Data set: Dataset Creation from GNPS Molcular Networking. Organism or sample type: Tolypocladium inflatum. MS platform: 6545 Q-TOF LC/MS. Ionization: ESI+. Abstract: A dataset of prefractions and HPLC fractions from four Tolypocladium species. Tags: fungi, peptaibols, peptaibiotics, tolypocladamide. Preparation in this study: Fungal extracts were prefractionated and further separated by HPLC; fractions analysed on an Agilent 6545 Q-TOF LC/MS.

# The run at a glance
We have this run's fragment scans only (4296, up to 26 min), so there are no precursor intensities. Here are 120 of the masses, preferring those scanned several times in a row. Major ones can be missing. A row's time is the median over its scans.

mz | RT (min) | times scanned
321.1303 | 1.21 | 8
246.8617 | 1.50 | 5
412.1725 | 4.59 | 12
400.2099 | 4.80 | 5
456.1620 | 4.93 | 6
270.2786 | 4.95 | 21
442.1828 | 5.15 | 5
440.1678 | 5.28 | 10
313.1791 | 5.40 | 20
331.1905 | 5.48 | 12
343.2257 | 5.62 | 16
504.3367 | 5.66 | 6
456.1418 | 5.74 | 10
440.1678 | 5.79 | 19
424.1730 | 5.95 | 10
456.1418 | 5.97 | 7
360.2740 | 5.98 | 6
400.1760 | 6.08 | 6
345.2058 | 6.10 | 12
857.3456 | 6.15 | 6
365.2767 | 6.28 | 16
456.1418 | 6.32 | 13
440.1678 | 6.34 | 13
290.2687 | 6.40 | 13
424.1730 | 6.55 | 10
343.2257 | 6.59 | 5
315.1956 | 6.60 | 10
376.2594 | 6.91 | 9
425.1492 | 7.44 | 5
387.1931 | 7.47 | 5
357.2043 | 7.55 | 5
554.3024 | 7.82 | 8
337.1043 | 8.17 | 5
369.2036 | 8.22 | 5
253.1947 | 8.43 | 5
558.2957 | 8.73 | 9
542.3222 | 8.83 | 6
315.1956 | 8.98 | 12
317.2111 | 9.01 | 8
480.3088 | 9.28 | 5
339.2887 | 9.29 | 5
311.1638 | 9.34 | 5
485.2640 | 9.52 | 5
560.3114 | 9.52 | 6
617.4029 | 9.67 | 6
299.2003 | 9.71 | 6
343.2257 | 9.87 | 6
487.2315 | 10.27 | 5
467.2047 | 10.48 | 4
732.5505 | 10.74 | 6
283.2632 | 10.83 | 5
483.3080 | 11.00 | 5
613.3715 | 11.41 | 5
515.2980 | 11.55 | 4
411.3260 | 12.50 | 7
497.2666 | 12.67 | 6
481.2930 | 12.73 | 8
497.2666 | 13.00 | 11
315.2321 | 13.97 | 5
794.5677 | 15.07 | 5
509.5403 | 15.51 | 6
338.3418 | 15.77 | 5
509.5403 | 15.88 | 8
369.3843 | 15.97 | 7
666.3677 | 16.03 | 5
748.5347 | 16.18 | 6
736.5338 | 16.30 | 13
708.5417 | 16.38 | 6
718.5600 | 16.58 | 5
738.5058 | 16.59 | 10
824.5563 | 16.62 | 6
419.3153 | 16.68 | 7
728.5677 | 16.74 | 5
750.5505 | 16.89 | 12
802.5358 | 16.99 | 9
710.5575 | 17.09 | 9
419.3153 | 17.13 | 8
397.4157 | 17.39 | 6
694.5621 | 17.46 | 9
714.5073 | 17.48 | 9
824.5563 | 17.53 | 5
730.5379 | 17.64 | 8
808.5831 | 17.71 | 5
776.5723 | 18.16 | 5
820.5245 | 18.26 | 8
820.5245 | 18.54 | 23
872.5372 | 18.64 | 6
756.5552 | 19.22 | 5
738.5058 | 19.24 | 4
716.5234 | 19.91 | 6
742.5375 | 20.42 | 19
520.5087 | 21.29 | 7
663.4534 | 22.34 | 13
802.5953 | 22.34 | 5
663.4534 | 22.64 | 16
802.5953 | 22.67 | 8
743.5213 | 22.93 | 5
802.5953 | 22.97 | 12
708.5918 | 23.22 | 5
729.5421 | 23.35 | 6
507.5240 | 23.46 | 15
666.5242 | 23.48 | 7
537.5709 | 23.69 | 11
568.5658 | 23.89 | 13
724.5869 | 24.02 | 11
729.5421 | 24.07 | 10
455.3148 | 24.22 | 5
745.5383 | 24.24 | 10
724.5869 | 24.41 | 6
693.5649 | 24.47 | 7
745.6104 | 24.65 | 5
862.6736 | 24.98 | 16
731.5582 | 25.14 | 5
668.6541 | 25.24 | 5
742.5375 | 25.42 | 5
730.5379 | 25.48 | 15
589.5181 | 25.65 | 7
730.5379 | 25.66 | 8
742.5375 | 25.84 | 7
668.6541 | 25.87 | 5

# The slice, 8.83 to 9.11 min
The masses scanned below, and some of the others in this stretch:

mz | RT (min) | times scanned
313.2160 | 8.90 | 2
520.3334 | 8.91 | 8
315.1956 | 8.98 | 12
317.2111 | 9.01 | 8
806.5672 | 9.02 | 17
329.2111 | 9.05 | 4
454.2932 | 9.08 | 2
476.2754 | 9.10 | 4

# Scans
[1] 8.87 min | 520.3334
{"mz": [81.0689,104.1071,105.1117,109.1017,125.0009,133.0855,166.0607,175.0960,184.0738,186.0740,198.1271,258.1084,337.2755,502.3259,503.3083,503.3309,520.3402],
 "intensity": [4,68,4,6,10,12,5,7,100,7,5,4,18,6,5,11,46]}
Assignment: Small ions: 133.0855 C6H13O3+, 109.1017 C8H13+, 104.1071 C5H14NO+. Commonly read as 104.1071 (choline), though other structures fit.

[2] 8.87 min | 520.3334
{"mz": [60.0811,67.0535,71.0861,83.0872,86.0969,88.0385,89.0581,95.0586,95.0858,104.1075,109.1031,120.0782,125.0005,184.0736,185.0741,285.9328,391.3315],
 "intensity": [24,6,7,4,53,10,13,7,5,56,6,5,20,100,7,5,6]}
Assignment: Small ions: 104.1075 C5H14NO+, 86.0969 C5H12N+, 71.0861 C5H11+, 60.0811 C3H10N+. Commonly read as 104.1075 (choline), though other structures fit.

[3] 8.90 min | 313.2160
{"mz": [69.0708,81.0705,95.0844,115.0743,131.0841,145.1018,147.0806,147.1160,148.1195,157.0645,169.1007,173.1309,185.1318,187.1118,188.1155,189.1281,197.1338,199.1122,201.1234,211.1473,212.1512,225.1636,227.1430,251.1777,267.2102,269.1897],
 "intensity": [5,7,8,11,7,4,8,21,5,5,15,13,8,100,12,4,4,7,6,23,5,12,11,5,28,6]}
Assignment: Ion C21H29O2+, likely [M+H]+ of C21H28O2; structure open. Confidence 0.83.
Peak assignments:
69.0708 = C5H9+
81.0705 = C6H9+
145.1018 = C11H13+
147.0806 = C10H11O+
147.1160 = C11H15+
157.0645 = C11H9O+
169.1007 = C13H13+
185.1318 = C14H17+
187.1118 = C13H15O+
189.1281 = C13H17O+
199.1122 = C14H15O+
211.1473 = C16H19+
225.1636 = C17H21+
227.1430 = C16H19O+
267.2102 = C20H27+
269.1897 = C19H25O+

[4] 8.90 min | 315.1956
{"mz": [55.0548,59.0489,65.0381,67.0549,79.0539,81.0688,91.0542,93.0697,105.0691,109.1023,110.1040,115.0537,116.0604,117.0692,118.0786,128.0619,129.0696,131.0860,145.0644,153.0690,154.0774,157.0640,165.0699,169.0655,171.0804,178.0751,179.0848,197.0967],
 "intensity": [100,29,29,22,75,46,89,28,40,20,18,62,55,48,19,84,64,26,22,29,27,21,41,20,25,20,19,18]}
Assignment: Ion C20H27O3+, likely [M+H]+ of C20H26O3; structure open. Confidence 0.86.
Peak assignments:
55.0548 = C4H7+
59.0489 = C3H7O+
65.0381 = C5H5+
67.0549 = C5H7+
79.0539 = C6H7+
91.0542 = C7H7+
93.0697 = C7H9+
105.0691 = C8H9+
115.0537 = C9H7+
117.0692 = C9H9+
118.0786 = C9H10+•
128.0619 = C10H8+•
129.0696 = C10H9+
131.0860 = C10H11+
145.0644 = C10H9O+
153.0690 = C12H9+
154.0774 = C12H10+•
157.0640 = C11H9O+
165.0699 = C13H9+
169.0655 = C12H9O+
171.0804 = C12H11O+
197.0967 = C14H13O+

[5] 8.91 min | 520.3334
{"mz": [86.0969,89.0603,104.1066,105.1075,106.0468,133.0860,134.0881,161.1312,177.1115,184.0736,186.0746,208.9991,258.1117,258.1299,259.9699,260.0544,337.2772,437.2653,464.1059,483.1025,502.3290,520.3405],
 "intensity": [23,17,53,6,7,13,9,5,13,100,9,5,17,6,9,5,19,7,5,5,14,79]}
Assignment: Small ions: 133.0860 C6H13O3+, 104.1066 C5H14NO+, 89.0603 C4H9O2+, 86.0969 C5H12N+. Commonly read as 104.1066 (choline), 89.0603 (polyethylene glycol unit), though other structures fit.

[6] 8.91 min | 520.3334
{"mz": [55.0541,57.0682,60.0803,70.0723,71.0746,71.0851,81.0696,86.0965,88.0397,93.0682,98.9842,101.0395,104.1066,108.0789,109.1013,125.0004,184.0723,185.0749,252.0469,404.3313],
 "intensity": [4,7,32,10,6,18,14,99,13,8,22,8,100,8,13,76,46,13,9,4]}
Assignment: Small ions: 109.1013 C8H13+, 104.1066 C5H14NO+, 88.0397 C3H6NO2+, 86.0965 C5H12N+, 81.0696 C6H9+, 71.0851 C5H11+, 60.0803 C3H10N+. Commonly read as 104.1066 (choline), though other structures fit.

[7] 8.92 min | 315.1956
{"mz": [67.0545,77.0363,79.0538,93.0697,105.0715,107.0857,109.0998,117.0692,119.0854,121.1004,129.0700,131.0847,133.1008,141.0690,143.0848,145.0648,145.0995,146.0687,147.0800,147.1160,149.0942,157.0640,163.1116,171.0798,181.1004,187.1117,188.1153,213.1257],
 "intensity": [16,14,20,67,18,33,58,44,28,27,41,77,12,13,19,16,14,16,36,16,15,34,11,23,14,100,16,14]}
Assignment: Ion C20H27O3+, likely [M+H]+ of C20H26O3; structure open. Confidence 0.84.
Possible structures for C20H26O3 [M+H]+ (probability):
CC(C)c1ccc2c(c1)C(=O)CC1C(C)(C(=O)O)CCCC21C 0.20
CC(C)c1ccc2c(c1)C(=O)CC1C(C)(OC=O)CCCC21C 0.12
C=C(CO)c1ccc2c(c1)CCC1C(C)(C(=O)O)CCCC21C 0.06
15-oxooctadeca-8,16-dien-11,13-diynyl acetate, CC=CC(=O)C#CC#CCC=CCCCCCCCOC(C)=O 0.04
COC(=O)C1(C)CCCC2(C)c3cc(C(C)=O)ccc3CCC12 0.03
not listed 0.55
Peak assignments:
67.0545 = C5H7+
79.0538 = C6H7+
93.0697 = C7H9+
107.0857 = C8H11+
117.0692 = C9H9+
119.0854 = C9H11+
121.1004 = C9H13+
129.0700 = C10H9+
131.0847 = C10H11+
133.1008 = C10H13+
141.0690 = C11H9+
143.0848 = C11H11+
145.0648 = C10H9O+
147.0800 = C10H11O+
147.1160 = C11H15+
157.0640 = C11H9O+
163.1116 = C11H15O+
171.0798 = C12H11O+
181.1004 = C14H13+
187.1117 = C13H15O+

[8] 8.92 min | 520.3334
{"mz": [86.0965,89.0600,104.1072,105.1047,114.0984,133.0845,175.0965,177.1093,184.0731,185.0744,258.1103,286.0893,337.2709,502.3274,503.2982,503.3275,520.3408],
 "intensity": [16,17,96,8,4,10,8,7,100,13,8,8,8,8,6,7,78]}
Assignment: Small ions: 104.1072 C5H14NO+, 89.0600 C4H9O2+, 86.0965 C5H12N+. Commonly read as 104.1072 (choline), 89.0600 (polyethylene glycol unit), though other structures fit.

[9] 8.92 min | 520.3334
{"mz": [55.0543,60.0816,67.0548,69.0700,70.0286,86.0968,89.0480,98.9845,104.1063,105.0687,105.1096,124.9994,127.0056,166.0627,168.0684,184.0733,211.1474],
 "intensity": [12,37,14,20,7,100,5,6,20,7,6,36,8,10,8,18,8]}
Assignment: Best ion formula, uncertain: C22H50NO12+. This scan alone may not settle the call. Confidence 0.73.
Peak assignments:
55.0543 = C4H7+
67.0548 = C5H7+
69.0700 = C5H9+
211.1474 = C16H19+

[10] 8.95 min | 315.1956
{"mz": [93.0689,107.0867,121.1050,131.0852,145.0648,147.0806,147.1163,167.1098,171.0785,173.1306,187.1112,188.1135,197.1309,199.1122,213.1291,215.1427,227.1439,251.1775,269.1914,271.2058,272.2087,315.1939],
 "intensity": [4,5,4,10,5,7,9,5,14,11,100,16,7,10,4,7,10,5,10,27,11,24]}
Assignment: [M+H]+ of C20H26O3; probably CC(C)c1ccc2c(c1)C(=O)CC1C(C)(C(=O)O)CCCC21C or a near isomer. Confidence 0.72.
Possible structures for C20H26O3 [M+H]+ (probability):
CC(C)c1ccc2c(c1)C(=O)CC1C(C)(C(=O)O)CCCC21C 0.25
12-Oxograndiflorenic acid, C=C1CC23CCC4C(C)(C(=O)O)CCCC4(C)C2=CC(=O)C1C3 0.04
CC(C)c1ccc2c(c1)C(=O)CC1C(C)(OC=O)CCCC21C 0.04
CC(C)c1ccc2c(c1)C(=O)CC1(C)C(C(=O)O)CCCC21C 0.03
not listed 0.64
Peak assignments:
93.0689 = C7H9+
131.0852 = C10H11+
145.0648 = C10H9O+
147.0806 = C10H11O+
147.1163 = C11H15+
187.1112 = C13H15O+
199.1122 = C14H15O+
215.1427 = C15H19O+
227.1439 = C16H19O+
271.2058 = C19H27O+
315.1939 = C20H27O3+ precursor

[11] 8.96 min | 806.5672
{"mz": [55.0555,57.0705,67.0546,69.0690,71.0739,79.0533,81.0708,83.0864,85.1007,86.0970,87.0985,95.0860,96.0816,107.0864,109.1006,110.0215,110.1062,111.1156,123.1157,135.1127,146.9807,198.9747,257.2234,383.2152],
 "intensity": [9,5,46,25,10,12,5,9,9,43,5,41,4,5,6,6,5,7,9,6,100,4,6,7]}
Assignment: Best ion formula, uncertain: C44H82NNaO8P+. This scan alone may not settle the call. Confidence 0.79.
Peak assignments:
57.0705 = C4H9+
67.0546 = C5H7+
69.0690 = C5H9+
79.0533 = C6H7+
81.0708 = C6H9+
83.0864 = C6H11+
85.1007 = C6H13+
86.0970 = C5H12N+
95.0860 = C7H11+
96.0816 = C6H10N+
107.0864 = C8H11+
109.1006 = C8H13+
110.0215 = C3H5NNaO2+

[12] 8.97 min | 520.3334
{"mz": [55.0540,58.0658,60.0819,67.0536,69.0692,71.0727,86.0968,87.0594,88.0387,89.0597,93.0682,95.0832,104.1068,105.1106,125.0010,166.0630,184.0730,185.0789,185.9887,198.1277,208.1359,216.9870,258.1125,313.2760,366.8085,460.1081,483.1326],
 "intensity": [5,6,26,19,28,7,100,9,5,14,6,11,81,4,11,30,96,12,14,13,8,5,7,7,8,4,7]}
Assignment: Small ions: 104.1068 C5H14NO+, 89.0597 C4H9O2+, 86.0968 C5H12N+, 55.0540 C4H7+. Commonly read as 104.1068 (choline), though other structures fit.

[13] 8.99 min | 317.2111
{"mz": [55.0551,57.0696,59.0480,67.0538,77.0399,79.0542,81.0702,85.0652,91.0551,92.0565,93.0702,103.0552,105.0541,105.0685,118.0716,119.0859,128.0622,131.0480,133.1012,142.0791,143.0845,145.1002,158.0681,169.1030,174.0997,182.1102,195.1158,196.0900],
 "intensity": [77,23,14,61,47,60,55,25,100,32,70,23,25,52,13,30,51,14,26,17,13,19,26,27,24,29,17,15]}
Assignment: The ion is C20H29O3+. Confidence 1.00.
Possible structures for C20H32O5 [M+H-2H2O]+ (probability):
PGI2, CCCCCC(O)C=CC1C(O)CC2OC(=CCCCC(=O)O)CC21 0.10
not listed 0.90
Peak assignments:
55.0551 = C4H7+
57.0696 = C4H9+
67.0538 = C5H7+
79.0542 = C6H7+
81.0702 = C6H9+
85.0652 = C5H9O+
91.0551 = C7H7+
93.0702 = C7H9+
103.0552 = C8H7+
105.0541 = C4H9O3+
119.0859 = C9H11+
128.0622 = C10H8+•
133.1012 = C10H13+
143.0845 = C11H11+
145.1002 = C11H13+

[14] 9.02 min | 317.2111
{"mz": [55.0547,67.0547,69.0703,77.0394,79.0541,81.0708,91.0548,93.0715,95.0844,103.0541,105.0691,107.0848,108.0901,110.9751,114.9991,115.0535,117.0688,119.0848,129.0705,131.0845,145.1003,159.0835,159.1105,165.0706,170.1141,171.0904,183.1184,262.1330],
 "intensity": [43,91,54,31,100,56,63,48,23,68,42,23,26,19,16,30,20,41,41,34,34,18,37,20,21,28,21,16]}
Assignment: The ion is C20H29O3+. Confidence 1.00.
Possible structures for C20H32O5 [M+H-2H2O]+ (probability):
PGI2, CCCCCC(O)C=CC1C(O)CC2OC(=CCCCC(=O)O)CC21 0.15
Prostaglandin H2, CCCCCC(O)C=CC1C2CC(OO2)C1CC=CCCCC(=O)O 0.04
not listed 0.81
Peak assignments:
55.0547 = C4H7+
67.0547 = C5H7+
69.0703 = C5H9+
77.0394 = C6H5+
79.0541 = C6H7+
81.0708 = C6H9+
91.0548 = C7H7+
103.0541 = C8H7+
105.0691 = C8H9+
107.0848 = C8H11+
115.0535 = C9H7+
119.0848 = C9H11+
129.0705 = C10H9+
145.1003 = C11H13+
165.0706 = C13H9+

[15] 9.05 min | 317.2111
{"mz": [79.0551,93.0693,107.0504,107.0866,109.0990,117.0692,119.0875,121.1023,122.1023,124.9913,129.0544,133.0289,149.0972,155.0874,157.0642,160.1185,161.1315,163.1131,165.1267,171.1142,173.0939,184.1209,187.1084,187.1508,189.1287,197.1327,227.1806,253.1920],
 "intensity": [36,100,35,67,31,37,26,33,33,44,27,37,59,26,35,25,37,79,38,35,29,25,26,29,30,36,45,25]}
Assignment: Ion C20H29O3+, likely [M+H]+ of C20H28O3; structure open.

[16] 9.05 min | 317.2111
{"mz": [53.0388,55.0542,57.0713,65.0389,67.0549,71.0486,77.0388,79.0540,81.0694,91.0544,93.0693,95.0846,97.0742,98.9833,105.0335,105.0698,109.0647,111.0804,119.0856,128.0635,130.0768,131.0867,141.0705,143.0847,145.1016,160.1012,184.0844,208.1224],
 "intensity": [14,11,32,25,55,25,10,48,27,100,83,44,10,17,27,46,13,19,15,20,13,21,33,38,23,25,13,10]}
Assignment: Ion C20H29O3+, likely [M+H]+ of C20H28O3; structure open. Confidence 0.84.
Possible structures for C20H28O3 [M+H]+ (probability):
Nandrolone acetate, CC(=O)OC1CCC2C3CCC4=CC(=O)CCC4C3CCC12C 0.06
17-hydroxy-17-methylandrost-4-ene-3,6-dione, CC12CCC(=O)C=C1C(=O)CC1C2CCC2(C)C1CCC2(C)O 0.05
not listed 0.89
Peak assignments:
53.0388 = C4H5+
55.0542 = C4H7+
65.0389 = C5H5+
67.0549 = C5H7+
71.0486 = C4H7O+
77.0388 = C6H5+
79.0540 = C6H7+
81.0694 = C6H9+
91.0544 = C7H7+
93.0693 = C7H9+
95.0846 = C7H11+
105.0335 = C7H5O+
105.0698 = C8H9+
109.0647 = C7H9O+
111.0804 = C7H11O+
119.0856 = C9H11+
130.0768 = C10H10+•
141.0705 = C11H9+
143.0847 = C11H11+
145.1016 = C11H13+

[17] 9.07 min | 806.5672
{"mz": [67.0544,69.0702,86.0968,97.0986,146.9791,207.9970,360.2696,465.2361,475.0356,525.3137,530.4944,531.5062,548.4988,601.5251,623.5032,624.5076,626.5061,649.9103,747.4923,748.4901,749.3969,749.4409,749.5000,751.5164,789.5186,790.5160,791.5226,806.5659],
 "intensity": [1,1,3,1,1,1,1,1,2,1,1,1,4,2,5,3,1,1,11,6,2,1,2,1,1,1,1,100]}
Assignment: Likely the lipid PC 36:3 (C44H82NO8P, [M+Na]+). Confidence 0.76.
Peak assignments:
67.0544 = C5H7+
69.0702 = C5H9+
86.0968 = C5H12N+
360.2696 = C26H34N+
465.2361 = C23H39NaO6P+
530.4944 = C35H64NO2+
623.5032 = C41H67O4+
624.5076 = C35H72NNaO4P+
747.4923 = C41H73NaO8P+
748.4901 = C40H72NNaO8P+
806.5659 = C44H82NNaO8P+ precursor

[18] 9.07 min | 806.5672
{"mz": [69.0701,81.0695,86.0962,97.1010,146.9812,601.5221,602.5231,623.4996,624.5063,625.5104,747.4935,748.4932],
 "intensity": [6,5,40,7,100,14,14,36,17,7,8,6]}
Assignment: Ion C44H82NNaO8P+, likely [M+Na]+ of C44H82NO8P; structure open. Confidence 0.81.
Peak assignments:
69.0701 = C5H9+
81.0695 = C6H9+
86.0962 = C5H12N+
97.1010 = C7H13+
146.9812 = C2H5NaO4P+
601.5221 = C42H67NO+•
747.4935 = C41H73NaO8P+

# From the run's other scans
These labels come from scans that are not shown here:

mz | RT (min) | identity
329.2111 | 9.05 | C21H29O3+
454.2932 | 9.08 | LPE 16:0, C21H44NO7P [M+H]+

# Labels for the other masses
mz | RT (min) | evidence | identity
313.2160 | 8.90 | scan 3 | probably C21H28O2 [M+H]+
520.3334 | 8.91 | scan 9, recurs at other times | tentatively C22H50NO12+ (perhaps background, or a peak's tail)
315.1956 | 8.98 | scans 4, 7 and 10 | likely CC(C)c1ccc2c(c1)C(=O)CC1C(C)(C(=O)O)CCCC21C or an isomer, C20H26O3 [M+H]+
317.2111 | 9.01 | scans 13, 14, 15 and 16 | probably C20H28O3 [M+H]+
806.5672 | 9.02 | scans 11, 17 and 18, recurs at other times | likely PC 36:3, C44H82NO8P [M+Na]+ (perhaps background, or a peak's tail)
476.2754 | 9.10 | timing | probably [M+Na]+ of the molecule that gives 454.2932 (LPE 16:0)

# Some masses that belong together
- At 9.08 min, 2 masses probably come from one molecule, LPE 16:0 (C21H44NO7P): 454.2932 [M+H]+ and 476.2754 [M+Na]+.